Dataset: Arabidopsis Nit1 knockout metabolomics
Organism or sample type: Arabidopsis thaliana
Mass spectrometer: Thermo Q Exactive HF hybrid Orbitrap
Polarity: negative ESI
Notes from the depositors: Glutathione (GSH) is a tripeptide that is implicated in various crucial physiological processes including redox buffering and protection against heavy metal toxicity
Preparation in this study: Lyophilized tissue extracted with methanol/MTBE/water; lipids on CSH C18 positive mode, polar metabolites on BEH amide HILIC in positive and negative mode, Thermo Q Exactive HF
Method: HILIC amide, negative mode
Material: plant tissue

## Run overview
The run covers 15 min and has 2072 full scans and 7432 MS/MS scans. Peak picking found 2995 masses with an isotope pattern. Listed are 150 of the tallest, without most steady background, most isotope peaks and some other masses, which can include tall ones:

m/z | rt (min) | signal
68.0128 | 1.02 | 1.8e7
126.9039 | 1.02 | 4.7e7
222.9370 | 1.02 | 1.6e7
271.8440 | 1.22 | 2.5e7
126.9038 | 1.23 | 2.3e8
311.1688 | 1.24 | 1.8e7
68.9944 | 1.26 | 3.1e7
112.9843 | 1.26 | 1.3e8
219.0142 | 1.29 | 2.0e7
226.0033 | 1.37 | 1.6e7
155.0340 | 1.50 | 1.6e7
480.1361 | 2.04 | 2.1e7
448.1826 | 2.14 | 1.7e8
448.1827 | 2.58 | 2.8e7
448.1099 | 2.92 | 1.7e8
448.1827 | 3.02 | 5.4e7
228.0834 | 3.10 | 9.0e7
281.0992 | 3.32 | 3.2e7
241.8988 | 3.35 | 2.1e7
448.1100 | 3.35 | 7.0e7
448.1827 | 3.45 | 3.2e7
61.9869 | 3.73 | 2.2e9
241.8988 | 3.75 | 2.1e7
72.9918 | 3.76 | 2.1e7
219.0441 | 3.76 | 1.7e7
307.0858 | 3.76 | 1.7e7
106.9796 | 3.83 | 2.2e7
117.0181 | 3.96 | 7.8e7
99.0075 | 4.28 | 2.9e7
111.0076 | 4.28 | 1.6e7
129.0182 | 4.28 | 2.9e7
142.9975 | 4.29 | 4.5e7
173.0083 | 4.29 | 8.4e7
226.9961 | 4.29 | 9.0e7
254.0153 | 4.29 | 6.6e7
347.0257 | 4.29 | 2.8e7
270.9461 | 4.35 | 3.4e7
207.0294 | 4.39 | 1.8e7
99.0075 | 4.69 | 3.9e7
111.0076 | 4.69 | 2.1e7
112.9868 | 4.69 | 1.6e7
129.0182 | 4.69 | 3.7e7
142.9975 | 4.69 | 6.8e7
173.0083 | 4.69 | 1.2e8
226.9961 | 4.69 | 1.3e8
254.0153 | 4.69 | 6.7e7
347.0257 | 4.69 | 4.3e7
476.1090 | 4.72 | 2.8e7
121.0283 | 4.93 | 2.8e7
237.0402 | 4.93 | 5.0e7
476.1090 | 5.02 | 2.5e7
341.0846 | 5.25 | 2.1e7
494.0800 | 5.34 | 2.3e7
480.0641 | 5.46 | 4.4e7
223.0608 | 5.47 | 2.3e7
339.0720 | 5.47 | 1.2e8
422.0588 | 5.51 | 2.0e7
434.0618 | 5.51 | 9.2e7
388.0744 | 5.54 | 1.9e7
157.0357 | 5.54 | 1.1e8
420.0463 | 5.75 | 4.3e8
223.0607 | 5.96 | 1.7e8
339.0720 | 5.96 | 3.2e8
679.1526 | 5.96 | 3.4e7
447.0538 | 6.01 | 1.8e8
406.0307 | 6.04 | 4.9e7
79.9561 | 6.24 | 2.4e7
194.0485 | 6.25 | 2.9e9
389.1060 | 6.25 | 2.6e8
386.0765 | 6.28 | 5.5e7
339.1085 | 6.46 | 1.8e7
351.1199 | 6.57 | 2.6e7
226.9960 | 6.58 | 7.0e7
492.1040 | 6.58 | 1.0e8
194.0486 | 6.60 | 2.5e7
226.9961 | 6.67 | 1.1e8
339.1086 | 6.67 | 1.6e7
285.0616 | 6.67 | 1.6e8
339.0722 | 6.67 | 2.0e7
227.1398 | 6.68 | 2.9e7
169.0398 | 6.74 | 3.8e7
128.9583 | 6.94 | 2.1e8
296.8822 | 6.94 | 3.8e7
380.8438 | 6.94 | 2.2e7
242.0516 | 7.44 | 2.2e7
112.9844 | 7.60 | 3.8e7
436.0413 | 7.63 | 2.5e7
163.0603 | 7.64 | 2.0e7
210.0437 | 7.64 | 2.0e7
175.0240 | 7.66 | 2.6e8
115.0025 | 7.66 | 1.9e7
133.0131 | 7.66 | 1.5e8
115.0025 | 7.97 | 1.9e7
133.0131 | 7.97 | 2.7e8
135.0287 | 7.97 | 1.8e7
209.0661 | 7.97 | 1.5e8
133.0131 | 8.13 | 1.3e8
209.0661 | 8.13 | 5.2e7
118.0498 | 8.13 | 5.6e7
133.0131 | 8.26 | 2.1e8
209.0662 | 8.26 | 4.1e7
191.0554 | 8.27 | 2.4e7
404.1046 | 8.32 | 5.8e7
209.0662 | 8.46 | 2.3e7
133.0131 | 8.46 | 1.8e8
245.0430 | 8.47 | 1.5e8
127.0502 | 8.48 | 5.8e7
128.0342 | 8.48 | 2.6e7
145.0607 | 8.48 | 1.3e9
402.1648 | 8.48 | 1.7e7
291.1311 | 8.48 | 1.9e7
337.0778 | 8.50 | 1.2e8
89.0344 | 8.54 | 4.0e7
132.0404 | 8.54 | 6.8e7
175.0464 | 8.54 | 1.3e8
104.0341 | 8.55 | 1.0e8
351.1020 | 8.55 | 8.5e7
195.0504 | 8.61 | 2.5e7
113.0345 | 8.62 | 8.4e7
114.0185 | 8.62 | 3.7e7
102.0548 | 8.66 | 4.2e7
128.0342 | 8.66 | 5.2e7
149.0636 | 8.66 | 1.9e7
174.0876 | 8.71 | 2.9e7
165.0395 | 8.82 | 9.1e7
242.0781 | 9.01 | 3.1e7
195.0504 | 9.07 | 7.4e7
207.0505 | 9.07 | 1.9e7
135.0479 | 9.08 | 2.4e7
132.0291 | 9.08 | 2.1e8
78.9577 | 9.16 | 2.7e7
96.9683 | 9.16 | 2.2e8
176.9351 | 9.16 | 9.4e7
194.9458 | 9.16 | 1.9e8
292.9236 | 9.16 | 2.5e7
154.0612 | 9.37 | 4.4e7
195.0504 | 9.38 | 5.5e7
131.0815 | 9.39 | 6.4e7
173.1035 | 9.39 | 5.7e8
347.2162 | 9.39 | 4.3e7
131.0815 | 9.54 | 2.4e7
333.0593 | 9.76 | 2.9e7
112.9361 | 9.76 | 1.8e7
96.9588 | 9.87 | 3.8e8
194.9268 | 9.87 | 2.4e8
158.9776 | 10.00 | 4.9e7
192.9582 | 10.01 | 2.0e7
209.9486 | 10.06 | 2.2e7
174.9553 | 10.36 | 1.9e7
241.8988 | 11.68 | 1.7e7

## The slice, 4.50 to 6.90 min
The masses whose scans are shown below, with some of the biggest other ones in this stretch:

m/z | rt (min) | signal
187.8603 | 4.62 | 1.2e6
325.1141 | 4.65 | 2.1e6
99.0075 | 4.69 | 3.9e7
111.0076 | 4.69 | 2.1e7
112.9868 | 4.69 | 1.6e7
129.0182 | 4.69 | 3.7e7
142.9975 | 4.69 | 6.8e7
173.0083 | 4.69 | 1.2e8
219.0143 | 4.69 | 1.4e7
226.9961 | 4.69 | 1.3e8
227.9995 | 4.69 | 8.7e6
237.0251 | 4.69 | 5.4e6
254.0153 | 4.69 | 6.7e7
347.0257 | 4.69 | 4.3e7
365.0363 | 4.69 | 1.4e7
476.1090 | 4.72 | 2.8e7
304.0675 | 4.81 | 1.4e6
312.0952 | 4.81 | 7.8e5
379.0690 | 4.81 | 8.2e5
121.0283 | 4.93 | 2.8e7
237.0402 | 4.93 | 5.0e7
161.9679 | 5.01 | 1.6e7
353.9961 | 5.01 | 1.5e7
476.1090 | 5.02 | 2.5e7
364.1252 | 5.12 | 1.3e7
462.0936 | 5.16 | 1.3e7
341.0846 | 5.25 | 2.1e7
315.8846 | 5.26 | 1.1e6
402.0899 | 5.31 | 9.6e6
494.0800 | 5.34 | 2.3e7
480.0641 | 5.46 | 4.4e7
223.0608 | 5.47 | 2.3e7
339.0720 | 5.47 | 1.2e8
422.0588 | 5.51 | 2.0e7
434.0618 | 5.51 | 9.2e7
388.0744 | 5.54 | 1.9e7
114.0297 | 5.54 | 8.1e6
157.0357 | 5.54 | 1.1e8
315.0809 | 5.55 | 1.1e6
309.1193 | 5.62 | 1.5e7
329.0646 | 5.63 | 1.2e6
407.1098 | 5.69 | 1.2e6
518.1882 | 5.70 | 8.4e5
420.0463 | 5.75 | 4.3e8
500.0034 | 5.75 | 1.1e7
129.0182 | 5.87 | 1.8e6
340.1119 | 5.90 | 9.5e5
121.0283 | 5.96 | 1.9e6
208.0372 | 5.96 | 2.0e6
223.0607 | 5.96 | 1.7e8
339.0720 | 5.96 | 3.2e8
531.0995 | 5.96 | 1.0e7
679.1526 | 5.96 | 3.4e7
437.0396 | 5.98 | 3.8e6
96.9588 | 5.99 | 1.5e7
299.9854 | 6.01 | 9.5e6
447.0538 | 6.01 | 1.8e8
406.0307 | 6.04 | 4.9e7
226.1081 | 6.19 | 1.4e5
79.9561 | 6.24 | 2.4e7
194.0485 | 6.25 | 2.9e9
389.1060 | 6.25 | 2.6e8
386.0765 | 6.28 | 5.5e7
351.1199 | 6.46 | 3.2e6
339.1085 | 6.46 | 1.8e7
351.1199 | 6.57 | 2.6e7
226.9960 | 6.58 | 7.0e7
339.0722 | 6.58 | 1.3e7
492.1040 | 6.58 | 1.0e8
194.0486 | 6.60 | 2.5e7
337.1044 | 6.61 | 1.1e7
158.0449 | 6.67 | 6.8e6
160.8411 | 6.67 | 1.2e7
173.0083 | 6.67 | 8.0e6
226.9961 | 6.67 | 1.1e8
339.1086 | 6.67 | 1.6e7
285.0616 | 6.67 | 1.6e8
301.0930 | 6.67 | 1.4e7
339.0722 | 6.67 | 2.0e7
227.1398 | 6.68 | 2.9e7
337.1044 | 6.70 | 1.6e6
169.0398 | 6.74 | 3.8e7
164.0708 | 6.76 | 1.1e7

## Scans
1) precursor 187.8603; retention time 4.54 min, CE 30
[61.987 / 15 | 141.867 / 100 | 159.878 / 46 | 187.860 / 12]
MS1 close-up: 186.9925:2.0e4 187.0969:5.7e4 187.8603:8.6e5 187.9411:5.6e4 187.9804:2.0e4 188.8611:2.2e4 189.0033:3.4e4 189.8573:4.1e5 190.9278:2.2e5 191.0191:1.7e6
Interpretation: Reads as inorganic or metal-containing ion. Confidence 0.80.

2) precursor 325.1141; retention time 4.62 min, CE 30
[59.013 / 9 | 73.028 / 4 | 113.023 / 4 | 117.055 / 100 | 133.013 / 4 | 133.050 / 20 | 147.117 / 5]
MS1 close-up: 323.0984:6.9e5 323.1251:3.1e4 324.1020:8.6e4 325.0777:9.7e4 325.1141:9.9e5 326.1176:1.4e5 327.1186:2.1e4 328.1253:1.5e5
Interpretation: Likely formula C11H20O8 ([M+HCOO]-, ion C12H21O10-). Confidence 0.89.
Peak assignments: m/z 133.050 C5H9O4- | m/z 117.055 C5H9O3- | m/z 59.013 C2H3O2-

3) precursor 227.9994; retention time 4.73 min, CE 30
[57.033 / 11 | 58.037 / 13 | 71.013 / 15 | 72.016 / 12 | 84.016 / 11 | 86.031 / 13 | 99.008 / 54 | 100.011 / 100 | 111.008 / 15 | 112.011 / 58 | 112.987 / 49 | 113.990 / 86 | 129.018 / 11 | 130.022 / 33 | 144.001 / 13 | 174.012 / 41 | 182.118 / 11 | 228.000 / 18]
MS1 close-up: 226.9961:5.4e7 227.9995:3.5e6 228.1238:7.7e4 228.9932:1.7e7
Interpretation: Best ion formula, uncertain: C6H8ClO7-. The selected precursor is its M+1 isotope peak.

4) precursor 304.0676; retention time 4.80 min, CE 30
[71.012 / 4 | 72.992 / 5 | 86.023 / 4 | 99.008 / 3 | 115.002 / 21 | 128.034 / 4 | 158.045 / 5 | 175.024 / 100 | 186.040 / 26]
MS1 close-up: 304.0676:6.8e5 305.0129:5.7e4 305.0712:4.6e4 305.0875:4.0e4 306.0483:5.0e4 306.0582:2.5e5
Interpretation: Likely formula C11H15NO9 ([M-H]-, ion C11H14NO9-). Confidence 0.77.
Peak assignments: m/z 186.040 C7H8NO5- | m/z 175.024 C6H7O6- | m/z 158.045 C6H8NO4- | m/z 115.002 C4H3O4- | m/z 72.992 C2HO3-

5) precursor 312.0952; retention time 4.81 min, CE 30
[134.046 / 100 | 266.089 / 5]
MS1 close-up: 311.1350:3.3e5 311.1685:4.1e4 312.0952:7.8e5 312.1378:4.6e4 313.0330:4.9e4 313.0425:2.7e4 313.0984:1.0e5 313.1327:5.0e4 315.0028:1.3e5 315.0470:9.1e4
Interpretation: Tentatively Adenosine, Nc1ncnc2c1ncn2C1OC(CO)C(O)C1O or a related isomer (C10H13N5O4, [M+HCOO]-). Confidence 0.52.
Peak assignments: m/z 134.046 C5H4N5-
Possible structures for C10H13N5O4 [M+HCOO]- (probability): Adenosine, Nc1ncnc2c1ncn2C1OC(CO)C(O)C1O: 0.37 | 2-(hydroxymethyl)-5-(2-imino-1H-purin-9-yl)oxolane-3,4-diol, N=c1nc2c(c[nH]1)ncn2C1OC(CO)C(O)C1O: 0.08 | Nc1nncc2c1ncn2C1OC(CO)C(O)C1O: 0.06 | other: 0.49

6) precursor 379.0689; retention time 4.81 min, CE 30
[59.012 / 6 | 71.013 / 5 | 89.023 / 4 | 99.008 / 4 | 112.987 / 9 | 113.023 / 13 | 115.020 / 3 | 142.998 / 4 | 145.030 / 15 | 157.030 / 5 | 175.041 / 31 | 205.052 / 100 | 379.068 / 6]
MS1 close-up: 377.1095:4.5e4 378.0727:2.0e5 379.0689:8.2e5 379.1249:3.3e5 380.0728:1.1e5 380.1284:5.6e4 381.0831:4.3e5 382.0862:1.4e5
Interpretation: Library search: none. Candidate ion formulas, none certain: C14H19O10S- 0.23. By mass alone: 113.023 C5H5O3-, 59.012 C2H3O2-.

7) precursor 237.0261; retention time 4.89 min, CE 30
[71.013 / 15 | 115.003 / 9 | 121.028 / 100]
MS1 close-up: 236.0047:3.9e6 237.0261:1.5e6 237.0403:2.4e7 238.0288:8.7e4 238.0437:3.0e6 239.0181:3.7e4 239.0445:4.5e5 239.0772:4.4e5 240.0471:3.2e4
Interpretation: Best ion formula, uncertain: C7H9O9-. This ion alone may not settle the call. The spectrum may be mixed.

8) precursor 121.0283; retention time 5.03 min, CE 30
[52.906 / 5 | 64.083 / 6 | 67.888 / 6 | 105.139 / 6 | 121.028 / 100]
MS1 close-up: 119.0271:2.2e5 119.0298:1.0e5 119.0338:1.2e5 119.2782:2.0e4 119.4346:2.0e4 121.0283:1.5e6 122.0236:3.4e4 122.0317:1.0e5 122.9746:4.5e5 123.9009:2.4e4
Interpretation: Best ion formula, uncertain: C7H5O2-. Possibly formed in the source.

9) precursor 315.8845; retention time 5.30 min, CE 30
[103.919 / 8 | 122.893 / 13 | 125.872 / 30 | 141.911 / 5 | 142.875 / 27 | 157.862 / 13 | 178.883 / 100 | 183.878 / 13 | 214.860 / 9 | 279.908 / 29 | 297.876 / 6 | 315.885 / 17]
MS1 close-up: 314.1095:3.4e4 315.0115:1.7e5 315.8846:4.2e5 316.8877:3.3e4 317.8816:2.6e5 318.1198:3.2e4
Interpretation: Reads as inorganic or metal-containing ion. Confidence 0.80.

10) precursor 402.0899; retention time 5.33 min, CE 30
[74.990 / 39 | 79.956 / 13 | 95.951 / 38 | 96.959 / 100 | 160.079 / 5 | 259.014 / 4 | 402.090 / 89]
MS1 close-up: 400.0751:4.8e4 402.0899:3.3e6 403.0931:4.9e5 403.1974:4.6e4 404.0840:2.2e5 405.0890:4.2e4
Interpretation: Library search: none. Formula: undetermined.

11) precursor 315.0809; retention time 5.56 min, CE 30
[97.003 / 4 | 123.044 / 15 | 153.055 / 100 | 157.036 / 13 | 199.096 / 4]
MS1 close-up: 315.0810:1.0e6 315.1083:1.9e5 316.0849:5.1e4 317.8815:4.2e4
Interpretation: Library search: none. Candidate ion formulas, none certain: C12H15N2O8- 0.32.

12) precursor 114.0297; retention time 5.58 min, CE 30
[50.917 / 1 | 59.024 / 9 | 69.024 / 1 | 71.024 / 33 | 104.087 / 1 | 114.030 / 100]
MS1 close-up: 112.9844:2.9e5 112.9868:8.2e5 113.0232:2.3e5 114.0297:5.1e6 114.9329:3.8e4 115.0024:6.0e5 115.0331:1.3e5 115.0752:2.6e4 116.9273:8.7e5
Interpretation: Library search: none. Formula: undetermined. Losses from the precursor: HNCO to 71.024. By mass alone: 71.024 C2H3N2O-.

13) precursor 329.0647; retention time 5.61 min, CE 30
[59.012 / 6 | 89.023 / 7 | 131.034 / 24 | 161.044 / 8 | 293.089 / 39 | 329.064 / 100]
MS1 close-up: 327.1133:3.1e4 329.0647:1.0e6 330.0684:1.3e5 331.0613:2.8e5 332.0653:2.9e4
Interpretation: Likely formula C11H18O9 ([M+Cl]-, ion C11H18ClO9-). This ion alone may not settle the call. Confidence 0.86.
Peak assignments: m/z 329.064 C11H18ClO9- precursor | m/z 161.044 C6H9O5- | m/z 131.034 C5H7O4- | m/z 89.023 C3H5O3- | m/z 59.012 C2H3O2-

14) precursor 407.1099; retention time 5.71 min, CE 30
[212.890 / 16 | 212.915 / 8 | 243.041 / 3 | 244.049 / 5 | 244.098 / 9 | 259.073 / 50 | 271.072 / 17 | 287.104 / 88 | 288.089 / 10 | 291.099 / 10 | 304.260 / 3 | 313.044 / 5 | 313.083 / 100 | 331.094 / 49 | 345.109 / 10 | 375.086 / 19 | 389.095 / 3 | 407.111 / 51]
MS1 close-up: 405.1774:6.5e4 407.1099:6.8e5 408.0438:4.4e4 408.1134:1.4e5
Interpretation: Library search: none. Candidate ion formulas, none certain: C15H23N2O9S- 0.09.

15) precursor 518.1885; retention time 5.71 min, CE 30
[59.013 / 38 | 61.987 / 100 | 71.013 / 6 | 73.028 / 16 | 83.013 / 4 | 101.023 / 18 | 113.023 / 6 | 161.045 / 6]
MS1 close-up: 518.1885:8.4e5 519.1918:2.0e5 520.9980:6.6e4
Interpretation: Best ion formula, uncertain: C22H32NO13-. Confidence 0.83.
Peak assignments: m/z 161.045 C6H9O5- | m/z 113.023 C5H5O3- | m/z 101.023 C4H5O3- | m/z 83.013 C4H3O2- | m/z 73.028 C3H5O2- | m/z 71.013 C3H3O2- | m/z 59.013 C2H3O2-

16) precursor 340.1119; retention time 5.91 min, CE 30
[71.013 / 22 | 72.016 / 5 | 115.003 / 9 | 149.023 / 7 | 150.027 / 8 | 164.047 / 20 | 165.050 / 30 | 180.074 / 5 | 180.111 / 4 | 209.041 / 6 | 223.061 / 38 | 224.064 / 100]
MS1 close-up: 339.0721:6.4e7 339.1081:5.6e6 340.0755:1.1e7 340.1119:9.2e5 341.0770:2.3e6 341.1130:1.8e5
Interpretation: Best ion formula, uncertain: C16H19O8-. The selected precursor is its M+1 isotope peak. The spectrum may be mixed.

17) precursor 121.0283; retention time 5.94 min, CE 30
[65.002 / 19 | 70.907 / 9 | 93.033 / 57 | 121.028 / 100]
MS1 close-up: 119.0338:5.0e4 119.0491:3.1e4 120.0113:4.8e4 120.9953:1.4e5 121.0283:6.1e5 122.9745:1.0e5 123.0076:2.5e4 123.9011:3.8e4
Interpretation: Best ion formula, uncertain: C7H5O2-. A better scan would help confirm this. Confidence 0.88.
Peak assignments: m/z 121.028 C7H5O2- precursor | m/z 93.033 C6H5O- | m/z 65.002 C4HO-

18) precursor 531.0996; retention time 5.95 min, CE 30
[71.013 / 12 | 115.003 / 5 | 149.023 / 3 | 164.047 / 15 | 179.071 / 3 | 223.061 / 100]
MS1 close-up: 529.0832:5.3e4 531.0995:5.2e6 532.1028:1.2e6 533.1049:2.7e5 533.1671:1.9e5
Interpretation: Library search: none. Candidate ion formulas, none certain: C21H23O16- 0.75. If right, neutral C21H24O16, [M-H]-. If C21H23O16-: peaks explained: 223.061 C11H11O5-, 115.003 C4H3O4-, 71.013 C3H3O2-.

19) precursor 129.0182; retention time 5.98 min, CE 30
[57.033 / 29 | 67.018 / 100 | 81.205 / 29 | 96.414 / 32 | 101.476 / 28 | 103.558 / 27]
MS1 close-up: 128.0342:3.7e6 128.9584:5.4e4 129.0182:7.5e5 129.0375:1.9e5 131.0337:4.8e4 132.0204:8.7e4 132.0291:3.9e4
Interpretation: Ion formula C5H5O4-; adduct and structure open. Confidence 1.00.
Peak assignments: m/z 67.018 C4H3O- | m/z 57.033 C3H5O-

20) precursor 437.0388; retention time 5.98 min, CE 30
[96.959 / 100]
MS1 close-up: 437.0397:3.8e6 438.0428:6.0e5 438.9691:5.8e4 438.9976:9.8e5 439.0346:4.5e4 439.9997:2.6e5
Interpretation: Best ion formula, uncertain: C15H17O13S-. This ion alone may not settle the call. Confidence 0.89.
Peak assignments: m/z 96.959 HO4S-

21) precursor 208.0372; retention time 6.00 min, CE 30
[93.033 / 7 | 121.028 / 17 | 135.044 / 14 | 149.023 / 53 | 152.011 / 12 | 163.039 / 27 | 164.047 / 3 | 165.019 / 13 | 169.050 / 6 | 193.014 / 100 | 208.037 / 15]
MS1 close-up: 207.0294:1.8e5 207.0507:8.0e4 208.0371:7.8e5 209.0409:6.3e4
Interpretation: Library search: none. Candidate ion formulas, none certain: C6H11NO5P- 0.28.

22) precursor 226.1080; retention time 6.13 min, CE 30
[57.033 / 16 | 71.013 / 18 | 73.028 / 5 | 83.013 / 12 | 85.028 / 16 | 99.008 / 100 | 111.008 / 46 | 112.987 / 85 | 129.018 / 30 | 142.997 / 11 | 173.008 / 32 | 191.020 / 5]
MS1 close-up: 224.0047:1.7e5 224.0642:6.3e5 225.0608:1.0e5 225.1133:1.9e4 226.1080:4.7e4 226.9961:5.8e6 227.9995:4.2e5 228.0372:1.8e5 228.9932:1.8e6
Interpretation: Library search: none. Candidate ion formulas, none certain: C11H16NO4- 0.67. If C11H16NO4-: fragments: 129.018 C5H5O4-, 112.987 C4HO4-, 111.008 C5H3O3-, 99.008 C4H3O3-, 85.028 C4H5O2-, 83.013 C4H3O2-, 73.028 C3H5O2-, 71.013 C3H3O2-, 57.033 C3H5O-.

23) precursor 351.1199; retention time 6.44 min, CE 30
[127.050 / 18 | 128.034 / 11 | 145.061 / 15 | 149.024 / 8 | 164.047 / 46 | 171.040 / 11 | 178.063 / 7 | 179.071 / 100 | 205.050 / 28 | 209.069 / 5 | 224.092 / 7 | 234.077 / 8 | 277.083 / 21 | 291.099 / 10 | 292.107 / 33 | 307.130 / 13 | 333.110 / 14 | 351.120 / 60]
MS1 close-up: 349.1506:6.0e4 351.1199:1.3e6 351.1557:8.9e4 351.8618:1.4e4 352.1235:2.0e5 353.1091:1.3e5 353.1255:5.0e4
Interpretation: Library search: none. Formula: undetermined. By mass alone: 128.034 C5H6NO3-.

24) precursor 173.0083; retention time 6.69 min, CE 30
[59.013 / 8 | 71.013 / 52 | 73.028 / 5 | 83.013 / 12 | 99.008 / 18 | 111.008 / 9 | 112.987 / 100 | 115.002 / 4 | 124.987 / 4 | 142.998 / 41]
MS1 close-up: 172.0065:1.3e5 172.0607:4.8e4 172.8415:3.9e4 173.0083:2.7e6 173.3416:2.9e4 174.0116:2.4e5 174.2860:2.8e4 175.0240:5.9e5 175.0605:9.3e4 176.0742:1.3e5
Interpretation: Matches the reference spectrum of Dehydroascorbic acid. Formula C6H6O6, ion [M-H]-, structure O=C1OC(C(O)CO)C(=O)C1=O.
Peak assignments: m/z 142.998 C5H3O5- | m/z 115.002 C4H3O4- | m/z 112.987 C4HO4- (piece *C1OC(=O)C(=O)C1=O) | m/z 111.008 C5H3O3- | m/z 99.008 C4H3O3- | m/z 83.013 C4H3O2- | m/z 73.028 C3H5O2- | m/z 71.013 C3H3O2- | m/z 59.013 C2H3O2- acetate or sugar cross-ring ion

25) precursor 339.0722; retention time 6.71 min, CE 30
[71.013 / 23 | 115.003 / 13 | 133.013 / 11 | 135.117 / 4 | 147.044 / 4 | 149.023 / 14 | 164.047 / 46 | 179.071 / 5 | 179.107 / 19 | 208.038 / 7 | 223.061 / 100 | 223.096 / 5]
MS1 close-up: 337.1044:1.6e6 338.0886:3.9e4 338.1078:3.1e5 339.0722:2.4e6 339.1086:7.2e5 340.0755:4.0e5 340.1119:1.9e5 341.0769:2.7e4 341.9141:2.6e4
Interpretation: Level 3: C15H16O9 | [M-H]- | Sinapoyl malate or isomer | COc1cc(C=CC(=O)OC(CC(=O)O)C(=O)O)cc(OC)c1O.
Peak assignments: m/z 223.061 C11H11O5- | m/z 179.071 C10H11O3- | m/z 149.023 C8H5O3- | m/z 147.044 C9H7O2- | m/z 133.013 C4H5O5- | m/z 115.003 C4H3O4- | m/z 71.013 C3H3O2-

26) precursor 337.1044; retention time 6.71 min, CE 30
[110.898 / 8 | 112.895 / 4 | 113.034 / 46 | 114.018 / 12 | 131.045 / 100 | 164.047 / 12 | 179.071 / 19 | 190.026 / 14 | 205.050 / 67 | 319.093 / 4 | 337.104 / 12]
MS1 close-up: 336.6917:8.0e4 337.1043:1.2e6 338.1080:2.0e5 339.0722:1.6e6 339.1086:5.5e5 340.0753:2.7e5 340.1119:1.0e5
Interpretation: Ion formula C15H17N2O7-; adduct and structure open. Confidence 1.00.
Peak assignments: m/z 337.104 C15H17N2O7- precursor | m/z 205.050 C11H9O4- | m/z 179.071 C10H11O3- | m/z 131.045 C4H7N2O3- | m/z 114.018 C4H4NO3- | m/z 113.034 C4H5N2O2-

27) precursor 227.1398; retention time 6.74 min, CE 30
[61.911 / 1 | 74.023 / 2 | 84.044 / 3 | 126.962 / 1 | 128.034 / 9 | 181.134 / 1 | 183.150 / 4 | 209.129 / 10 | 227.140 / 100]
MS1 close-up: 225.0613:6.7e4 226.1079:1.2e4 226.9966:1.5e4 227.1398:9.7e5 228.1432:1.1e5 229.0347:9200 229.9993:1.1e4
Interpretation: Ion formula C11H19N2O3-; adduct and structure open. Confidence 0.99.
Peak assignments: m/z 227.140 C11H19N2O3- precursor | m/z 209.129 C11H17N2O2- | m/z 183.150 C10H19N2O- | m/z 181.134 C10H17N2O- | m/z 128.034 C5H6NO3- | m/z 84.044 C4H6NO- | m/z 74.023 C2H4NO2-

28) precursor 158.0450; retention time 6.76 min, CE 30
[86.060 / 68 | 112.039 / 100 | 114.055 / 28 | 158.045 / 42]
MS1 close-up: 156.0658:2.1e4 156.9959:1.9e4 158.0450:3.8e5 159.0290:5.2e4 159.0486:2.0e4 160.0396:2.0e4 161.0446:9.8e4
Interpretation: Ion formula C6H8NO4-; adduct and structure open. Confidence 1.00.
Peak assignments: m/z 158.045 C6H8NO4- precursor | m/z 114.055 C5H8NO2- | m/z 112.039 C5H6NO2- | m/z 86.060 C4H8NO-

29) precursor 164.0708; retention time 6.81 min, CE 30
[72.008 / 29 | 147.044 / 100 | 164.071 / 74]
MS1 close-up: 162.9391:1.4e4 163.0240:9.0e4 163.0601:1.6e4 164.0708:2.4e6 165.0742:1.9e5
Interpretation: [M-H]- of C9H11NO2: Phenylalanine, NC(Cc1ccccc1)C(=O)O. Confidence 0.97.
Peak assignments: m/z 164.071 C9H10NO2- precursor | m/z 147.044 C9H7O2- | m/z 72.008 C2H2NO2-
Possible structures for C9H11NO2 [M-H]- (probability): Phenylalanine, NC(Cc1ccccc1)C(=O)O: 0.97 | other: 0.03

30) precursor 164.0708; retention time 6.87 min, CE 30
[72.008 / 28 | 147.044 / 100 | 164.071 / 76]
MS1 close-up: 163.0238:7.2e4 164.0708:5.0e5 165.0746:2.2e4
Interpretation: [M-H]- of C9H11NO2: Phenylalanine, NC(Cc1ccccc1)C(=O)O. Confidence 0.97.
Peak assignments: m/z 164.071 C9H10NO2- precursor | m/z 147.044 C9H7O2- | m/z 72.008 C2H2NO2-
Possible structures for C9H11NO2 [M-H]- (probability): Phenylalanine, NC(Cc1ccccc1)C(=O)O: 0.97 | other: 0.03

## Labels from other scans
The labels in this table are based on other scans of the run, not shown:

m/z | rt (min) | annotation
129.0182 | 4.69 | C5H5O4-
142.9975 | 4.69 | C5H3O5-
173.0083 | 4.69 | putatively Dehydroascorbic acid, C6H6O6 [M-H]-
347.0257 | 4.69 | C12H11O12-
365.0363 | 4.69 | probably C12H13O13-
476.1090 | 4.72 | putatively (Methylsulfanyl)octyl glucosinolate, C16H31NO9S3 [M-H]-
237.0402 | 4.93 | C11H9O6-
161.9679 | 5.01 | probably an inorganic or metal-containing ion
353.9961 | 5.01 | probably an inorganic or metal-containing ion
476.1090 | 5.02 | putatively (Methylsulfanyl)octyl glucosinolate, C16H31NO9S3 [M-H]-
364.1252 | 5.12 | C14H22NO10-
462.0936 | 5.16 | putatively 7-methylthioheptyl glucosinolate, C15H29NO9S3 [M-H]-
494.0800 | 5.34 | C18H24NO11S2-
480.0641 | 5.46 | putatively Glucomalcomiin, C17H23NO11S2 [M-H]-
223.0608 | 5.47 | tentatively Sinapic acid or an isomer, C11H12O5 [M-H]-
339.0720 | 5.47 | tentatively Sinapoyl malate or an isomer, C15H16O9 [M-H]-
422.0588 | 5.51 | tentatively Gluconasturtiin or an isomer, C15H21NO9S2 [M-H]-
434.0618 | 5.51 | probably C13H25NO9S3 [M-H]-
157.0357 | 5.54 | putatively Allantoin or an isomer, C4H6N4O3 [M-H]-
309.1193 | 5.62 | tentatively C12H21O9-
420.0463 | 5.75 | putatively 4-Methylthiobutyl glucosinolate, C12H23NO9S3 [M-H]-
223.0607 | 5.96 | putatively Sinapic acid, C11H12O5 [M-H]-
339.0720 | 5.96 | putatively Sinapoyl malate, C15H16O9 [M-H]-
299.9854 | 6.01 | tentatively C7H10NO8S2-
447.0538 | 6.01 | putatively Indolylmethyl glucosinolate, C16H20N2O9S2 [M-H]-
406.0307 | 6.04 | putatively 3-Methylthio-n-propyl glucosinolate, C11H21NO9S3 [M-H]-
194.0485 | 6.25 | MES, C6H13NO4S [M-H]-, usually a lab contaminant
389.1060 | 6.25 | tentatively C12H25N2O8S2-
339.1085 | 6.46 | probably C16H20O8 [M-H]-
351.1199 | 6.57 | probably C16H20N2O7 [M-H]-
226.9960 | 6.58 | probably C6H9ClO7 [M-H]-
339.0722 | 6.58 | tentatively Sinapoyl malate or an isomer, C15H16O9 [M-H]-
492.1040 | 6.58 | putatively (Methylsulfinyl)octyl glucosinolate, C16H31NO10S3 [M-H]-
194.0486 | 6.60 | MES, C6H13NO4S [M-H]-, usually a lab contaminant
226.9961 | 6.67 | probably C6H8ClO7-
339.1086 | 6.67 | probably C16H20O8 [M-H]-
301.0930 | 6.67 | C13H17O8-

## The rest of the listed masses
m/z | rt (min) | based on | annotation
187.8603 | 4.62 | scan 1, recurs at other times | probably an inorganic or metal-containing ion (perhaps background, or a peak's tail)
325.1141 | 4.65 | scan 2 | probably C11H20O8 [M+HCOO]-
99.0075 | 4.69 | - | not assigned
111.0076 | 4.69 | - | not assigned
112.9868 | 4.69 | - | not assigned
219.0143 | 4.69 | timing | probably [M+HCOO]- of the molecule that gives 173.0083 (putatively Dehydroascorbic acid)
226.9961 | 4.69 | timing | probably [M+Cl]- of the molecule that gives 237.0251 (tentatively C6H8O7)
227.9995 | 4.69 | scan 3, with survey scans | probably an isotope peak of 226.9961
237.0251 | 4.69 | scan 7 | tentatively C7H9O9- (the spectrum may be mixed), which with 226.9961 and 254.0153 fits [M+HCOO]- of C6H8O7
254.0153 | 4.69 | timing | probably [M+NO3]- of the molecule that gives 237.0251 (tentatively C6H8O7)
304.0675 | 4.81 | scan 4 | probably C11H15NO9 [M-H]-
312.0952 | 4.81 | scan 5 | tentatively Adenosine or an isomer, C10H13N5O4 [M+HCOO]-
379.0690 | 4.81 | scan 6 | not assigned
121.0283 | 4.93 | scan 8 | tentatively C7H5O2-
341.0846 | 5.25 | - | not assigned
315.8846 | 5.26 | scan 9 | probably an inorganic or metal-containing ion
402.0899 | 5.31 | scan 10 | not assigned
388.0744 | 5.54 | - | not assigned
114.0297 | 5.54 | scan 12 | not assigned
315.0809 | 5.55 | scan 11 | not assigned
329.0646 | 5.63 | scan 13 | probably C11H18O9 [M+Cl]-
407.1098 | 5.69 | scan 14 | not assigned
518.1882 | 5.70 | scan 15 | tentatively C22H32NO13-
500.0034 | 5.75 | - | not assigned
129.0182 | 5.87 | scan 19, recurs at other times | C5H5O4- (perhaps background, or a peak's tail)
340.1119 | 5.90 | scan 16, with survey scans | probably an isotope peak of 339.1081
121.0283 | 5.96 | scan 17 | tentatively C7H5O2-
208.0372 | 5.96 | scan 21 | not assigned
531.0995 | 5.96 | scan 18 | not assigned
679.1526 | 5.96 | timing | probably [2M-H]- of the molecule that gives 339.0720 (putatively Sinapoyl malate)
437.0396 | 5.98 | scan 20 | tentatively C15H17O13S-
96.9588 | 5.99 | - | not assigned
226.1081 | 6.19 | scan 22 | not assigned
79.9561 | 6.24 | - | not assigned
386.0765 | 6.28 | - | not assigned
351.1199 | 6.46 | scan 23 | not assigned
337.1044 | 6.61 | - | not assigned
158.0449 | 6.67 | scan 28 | C6H8NO4-
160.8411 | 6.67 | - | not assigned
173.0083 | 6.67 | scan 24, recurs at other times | putatively Dehydroascorbic acid, C6H6O6 [M-H]- (perhaps background, or a peak's tail)
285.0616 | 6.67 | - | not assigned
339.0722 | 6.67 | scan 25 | tentatively Sinapoyl malate or an isomer, C15H16O9 [M-H]-
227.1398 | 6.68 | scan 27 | C11H19N2O3-
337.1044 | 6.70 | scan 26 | C15H17N2O7-
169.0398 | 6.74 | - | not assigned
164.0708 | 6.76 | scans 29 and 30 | Phenylalanine, C9H11NO2 [M-H]-

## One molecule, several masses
- At 4.69 min, 2 masses probably come from one molecule, putatively Dehydroascorbic acid (C6H6O6): 173.0083 [M-H]- and 219.0143 [M+HCOO]-.
- At 4.69 min, 3 masses probably come from one molecule, C6H8O7: 237.0251 [M+HCOO]-, 226.9961 [M+Cl]- and 254.0153 [M+NO3]-.
- At 5.96 min, 2 masses probably come from one molecule, putatively Sinapoyl malate (C15H16O9): 339.0720 [M-H]- and 679.1526 [2M-H]-.